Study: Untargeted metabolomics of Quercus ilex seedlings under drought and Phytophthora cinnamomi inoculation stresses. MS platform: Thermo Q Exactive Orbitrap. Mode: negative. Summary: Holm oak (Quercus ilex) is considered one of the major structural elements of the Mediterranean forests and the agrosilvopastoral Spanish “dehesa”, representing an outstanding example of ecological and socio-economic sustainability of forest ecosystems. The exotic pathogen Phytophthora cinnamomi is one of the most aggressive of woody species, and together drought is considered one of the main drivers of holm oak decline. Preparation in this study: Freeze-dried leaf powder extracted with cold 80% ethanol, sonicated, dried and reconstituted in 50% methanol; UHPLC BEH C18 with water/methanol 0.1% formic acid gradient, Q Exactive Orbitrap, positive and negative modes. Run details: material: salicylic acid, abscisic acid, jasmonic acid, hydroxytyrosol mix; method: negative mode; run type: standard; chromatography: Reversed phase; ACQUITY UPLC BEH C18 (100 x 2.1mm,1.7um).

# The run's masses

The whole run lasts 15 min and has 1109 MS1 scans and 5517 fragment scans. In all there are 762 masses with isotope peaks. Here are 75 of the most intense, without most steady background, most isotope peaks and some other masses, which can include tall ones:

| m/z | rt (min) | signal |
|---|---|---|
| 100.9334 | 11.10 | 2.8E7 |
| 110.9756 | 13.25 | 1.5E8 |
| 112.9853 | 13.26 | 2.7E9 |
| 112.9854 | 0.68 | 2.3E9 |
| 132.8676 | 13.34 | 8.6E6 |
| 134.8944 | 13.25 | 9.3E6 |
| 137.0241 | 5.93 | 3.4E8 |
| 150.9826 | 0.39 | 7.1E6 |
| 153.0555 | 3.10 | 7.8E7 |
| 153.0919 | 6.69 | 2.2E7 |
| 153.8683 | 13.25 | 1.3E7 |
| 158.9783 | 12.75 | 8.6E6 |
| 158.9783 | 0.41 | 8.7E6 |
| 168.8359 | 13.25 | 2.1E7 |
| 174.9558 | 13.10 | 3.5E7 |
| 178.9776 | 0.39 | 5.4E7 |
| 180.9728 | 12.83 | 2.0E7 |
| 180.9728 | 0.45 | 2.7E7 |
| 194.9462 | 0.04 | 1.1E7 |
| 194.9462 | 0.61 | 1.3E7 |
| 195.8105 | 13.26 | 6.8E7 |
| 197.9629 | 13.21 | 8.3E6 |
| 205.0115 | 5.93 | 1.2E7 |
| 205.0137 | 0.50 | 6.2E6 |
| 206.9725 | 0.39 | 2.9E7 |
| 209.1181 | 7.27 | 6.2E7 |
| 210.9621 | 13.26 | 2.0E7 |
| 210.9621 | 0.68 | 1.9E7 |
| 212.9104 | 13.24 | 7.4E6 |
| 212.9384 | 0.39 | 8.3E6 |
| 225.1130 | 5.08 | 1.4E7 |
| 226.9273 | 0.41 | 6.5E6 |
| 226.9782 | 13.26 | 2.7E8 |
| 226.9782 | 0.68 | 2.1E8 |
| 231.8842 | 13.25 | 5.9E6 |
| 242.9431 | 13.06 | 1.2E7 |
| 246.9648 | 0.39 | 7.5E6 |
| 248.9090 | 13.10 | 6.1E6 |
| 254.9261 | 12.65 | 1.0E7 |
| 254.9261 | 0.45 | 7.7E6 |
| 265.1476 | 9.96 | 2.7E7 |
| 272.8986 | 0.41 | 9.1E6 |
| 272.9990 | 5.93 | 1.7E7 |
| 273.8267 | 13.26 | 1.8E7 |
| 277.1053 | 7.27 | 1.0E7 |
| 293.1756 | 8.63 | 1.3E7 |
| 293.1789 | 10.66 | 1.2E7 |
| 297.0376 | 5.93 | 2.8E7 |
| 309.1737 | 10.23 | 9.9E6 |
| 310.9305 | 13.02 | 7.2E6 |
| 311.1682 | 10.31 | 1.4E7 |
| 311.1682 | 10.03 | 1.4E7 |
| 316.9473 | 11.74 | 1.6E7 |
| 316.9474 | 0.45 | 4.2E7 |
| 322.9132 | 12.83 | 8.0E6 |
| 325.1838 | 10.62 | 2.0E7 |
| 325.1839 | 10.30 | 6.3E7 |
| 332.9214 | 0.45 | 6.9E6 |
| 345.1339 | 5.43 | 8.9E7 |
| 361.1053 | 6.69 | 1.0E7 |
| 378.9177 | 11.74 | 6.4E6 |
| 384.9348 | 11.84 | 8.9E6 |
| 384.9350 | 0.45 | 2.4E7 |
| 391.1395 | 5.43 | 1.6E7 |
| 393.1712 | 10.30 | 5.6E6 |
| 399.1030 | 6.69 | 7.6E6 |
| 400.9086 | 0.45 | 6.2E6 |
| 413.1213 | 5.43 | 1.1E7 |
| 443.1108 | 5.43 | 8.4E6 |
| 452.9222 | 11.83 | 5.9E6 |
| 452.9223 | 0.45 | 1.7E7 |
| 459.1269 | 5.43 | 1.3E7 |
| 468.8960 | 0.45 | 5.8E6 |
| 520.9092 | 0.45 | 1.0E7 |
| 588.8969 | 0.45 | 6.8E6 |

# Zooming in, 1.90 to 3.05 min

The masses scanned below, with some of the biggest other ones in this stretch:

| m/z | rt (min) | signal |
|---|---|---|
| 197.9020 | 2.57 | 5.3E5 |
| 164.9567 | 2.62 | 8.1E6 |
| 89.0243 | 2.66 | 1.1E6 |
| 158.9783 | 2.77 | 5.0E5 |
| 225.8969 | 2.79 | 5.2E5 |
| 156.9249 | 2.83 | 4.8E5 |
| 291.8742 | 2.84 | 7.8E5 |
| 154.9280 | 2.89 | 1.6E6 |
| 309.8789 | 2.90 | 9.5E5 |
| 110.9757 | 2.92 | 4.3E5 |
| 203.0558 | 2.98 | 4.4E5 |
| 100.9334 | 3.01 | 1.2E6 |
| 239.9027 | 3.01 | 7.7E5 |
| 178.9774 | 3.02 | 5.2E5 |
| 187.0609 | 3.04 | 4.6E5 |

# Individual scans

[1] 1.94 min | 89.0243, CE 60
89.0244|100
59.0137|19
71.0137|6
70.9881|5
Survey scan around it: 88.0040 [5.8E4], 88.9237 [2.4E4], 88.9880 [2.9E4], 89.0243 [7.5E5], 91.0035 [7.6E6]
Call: Likely formula C3H6O3 ([M-H]-, ion C3H5O3-). Estimated probability 0.97.
Structure candidates for C3H6O3 [M-H]-, most likely first: Glyceraldehyde, O=CC(O)CO 0.18; Lactic acid, CC(O)C(=O)O 0.08; 3-hydroxypropionic acid, O=C(O)CCO 0.05; 3-(hydroxymethyl)oxiran-2-ol, OCC1OC1O 0.04; something else 0.65
Peak assignments: 59.0137 C2H3O2- (loss of CH2O); 71.0137 C3H3O2- (loss of H2O); 89.0244 C3H5O3- (precursor)

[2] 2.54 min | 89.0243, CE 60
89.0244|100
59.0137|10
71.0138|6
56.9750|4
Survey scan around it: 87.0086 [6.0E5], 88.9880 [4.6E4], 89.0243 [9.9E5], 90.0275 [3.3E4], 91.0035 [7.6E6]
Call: Likely formula C3H6O3 ([M-H]-, ion C3H5O3-). Estimated probability 0.89.
Structure candidates for C3H6O3 [M-H]-, most likely first: cyclopropane-1,1,2-triol, OC1CC1(O)O 0.26; Dihydroxyacetone, O=C(CO)CO 0.11; 2-(hydroxymethyl)oxiran-2-ol, OCC1(O)CO1 0.09; something else 0.54
Peak assignments: 59.0137 C2H3O2- (loss of CH2O); 71.0138 C3H3O2- (loss of H2O); 89.0244 C3H5O3- (precursor)

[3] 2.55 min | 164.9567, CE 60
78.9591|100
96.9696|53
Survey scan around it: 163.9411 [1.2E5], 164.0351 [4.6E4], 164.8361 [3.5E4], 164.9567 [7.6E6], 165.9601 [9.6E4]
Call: [M+Na-2H]- of CH5O6P; a weak lead is dihydroxymethyl dihydrogen phosphate, O=P(O)(O)OC(O)O or something close to it. This ion alone may not settle the call. Estimated probability 0.51.
Peak assignments: 78.9591 O3P- (loss of CH3NaO3); 96.9696 H2O4P- (loss of CHNaO2)

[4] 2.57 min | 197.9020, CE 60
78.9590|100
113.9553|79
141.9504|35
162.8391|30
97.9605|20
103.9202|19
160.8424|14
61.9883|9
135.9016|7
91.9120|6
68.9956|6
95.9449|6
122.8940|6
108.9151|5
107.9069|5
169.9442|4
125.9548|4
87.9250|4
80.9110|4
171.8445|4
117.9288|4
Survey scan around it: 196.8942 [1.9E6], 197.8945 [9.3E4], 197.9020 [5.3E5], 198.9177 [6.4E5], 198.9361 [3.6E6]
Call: Reads as inorganic or metal-containing ion. Estimated probability 0.80. The spectrum may be mixed.

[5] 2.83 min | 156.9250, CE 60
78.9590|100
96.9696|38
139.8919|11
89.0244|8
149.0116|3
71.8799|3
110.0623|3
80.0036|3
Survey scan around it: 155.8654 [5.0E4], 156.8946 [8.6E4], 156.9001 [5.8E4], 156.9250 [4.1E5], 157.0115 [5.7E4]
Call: Reads as inorganic or metal-containing ion. Estimated probability 0.80.

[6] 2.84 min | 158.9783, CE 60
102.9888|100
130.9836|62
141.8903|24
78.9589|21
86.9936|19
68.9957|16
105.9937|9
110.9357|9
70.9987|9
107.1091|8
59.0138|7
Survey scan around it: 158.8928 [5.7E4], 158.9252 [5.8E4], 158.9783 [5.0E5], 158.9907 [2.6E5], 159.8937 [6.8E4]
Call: Ion formula probably CH3O9-. Possibly formed in the source. Some main peaks are unassigned, so the spectrum may be mixed.

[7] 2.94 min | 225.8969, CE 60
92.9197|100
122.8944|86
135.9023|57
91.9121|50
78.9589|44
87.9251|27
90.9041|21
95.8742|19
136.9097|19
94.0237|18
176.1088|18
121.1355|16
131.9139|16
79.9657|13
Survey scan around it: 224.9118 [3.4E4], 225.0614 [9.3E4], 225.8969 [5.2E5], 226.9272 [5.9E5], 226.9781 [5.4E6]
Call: Reads as inorganic or metal-containing ion. Estimated probability 0.80.

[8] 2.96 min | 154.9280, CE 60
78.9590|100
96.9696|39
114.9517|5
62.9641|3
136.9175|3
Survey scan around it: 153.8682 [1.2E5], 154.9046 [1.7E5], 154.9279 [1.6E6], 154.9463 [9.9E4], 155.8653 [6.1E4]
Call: Reads as inorganic or metal-containing ion. Estimated probability 0.80.

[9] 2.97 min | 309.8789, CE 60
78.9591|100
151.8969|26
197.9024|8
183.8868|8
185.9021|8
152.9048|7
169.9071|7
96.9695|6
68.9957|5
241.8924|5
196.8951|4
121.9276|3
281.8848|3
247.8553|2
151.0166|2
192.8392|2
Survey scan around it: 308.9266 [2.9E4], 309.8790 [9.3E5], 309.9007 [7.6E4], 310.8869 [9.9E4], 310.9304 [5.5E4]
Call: Reads as inorganic or metal-containing ion. Estimated probability 0.80.

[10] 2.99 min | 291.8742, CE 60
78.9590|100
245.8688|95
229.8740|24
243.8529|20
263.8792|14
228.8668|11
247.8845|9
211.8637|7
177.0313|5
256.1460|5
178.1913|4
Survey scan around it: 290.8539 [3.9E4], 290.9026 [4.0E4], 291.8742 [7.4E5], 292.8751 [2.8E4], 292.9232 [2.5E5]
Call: Reads as inorganic or metal-containing ion. Estimated probability 0.80.

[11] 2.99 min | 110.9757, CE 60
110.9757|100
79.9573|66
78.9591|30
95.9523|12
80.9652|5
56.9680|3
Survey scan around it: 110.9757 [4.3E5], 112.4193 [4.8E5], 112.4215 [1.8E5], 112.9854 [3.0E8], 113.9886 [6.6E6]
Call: Reads as magnesium adduct ion (MgC3H3OS-). Estimated probability 0.68.

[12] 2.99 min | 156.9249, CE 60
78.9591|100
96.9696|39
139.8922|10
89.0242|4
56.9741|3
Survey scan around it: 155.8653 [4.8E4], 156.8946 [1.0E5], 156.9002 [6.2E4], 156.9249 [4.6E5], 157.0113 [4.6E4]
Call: Reads as inorganic or metal-containing ion. Estimated probability 0.80.

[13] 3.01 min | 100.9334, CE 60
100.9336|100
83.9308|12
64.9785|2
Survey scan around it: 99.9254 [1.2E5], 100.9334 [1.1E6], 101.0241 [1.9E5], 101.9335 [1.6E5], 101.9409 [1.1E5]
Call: Reads as inorganic or metal-containing ion. This scan alone may not settle the call. Estimated probability 0.78.

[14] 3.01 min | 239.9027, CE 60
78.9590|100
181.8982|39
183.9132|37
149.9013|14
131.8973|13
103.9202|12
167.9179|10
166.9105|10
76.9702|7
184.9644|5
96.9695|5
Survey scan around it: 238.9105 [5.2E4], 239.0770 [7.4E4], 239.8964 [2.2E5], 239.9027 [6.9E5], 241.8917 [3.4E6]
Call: Reads as inorganic or metal-containing ion. Estimated probability 0.80.

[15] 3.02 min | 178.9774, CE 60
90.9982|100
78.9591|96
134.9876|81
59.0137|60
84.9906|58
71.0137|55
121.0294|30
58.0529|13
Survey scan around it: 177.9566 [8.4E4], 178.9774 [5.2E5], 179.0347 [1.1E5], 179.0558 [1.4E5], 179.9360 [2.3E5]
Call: Losses from the precursor: CO2 to 134.9876. Formula: undetermined. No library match.

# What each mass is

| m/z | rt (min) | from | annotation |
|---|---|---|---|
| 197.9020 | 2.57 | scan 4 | probably an inorganic or metal-containing ion |
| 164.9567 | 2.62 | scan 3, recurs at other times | tentatively dihydroxymethyl dihydrogen phosphate or an isomer, CH5O6P [M+Na-2H]- (perhaps background, or a peak's tail) |
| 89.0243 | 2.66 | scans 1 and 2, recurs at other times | probably C3H6O3 [M-H]- (perhaps background, or a peak's tail) |
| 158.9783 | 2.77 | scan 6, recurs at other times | tentatively CH3O9- (the spectrum may be mixed) (perhaps background, or a peak's tail) |
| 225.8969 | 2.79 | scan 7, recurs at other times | probably an inorganic or metal-containing ion (perhaps background, or a peak's tail) |
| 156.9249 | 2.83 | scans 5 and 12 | probably an inorganic or metal-containing ion |
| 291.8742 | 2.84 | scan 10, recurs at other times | probably an inorganic or metal-containing ion (perhaps background, or a peak's tail) |
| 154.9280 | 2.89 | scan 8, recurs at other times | probably an inorganic or metal-containing ion (perhaps background, or a peak's tail) |
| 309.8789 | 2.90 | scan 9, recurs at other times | probably an inorganic or metal-containing ion (perhaps background, or a peak's tail) |
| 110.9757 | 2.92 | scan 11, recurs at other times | probably a magnesium adduct ion (perhaps background, or a peak's tail) |
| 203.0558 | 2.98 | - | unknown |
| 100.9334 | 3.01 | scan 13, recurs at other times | probably an inorganic or metal-containing ion (perhaps background, or a peak's tail) |
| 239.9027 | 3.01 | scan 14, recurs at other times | probably an inorganic or metal-containing ion (perhaps background, or a peak's tail) |
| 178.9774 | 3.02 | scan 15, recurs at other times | unknown (perhaps background, or a peak's tail) |
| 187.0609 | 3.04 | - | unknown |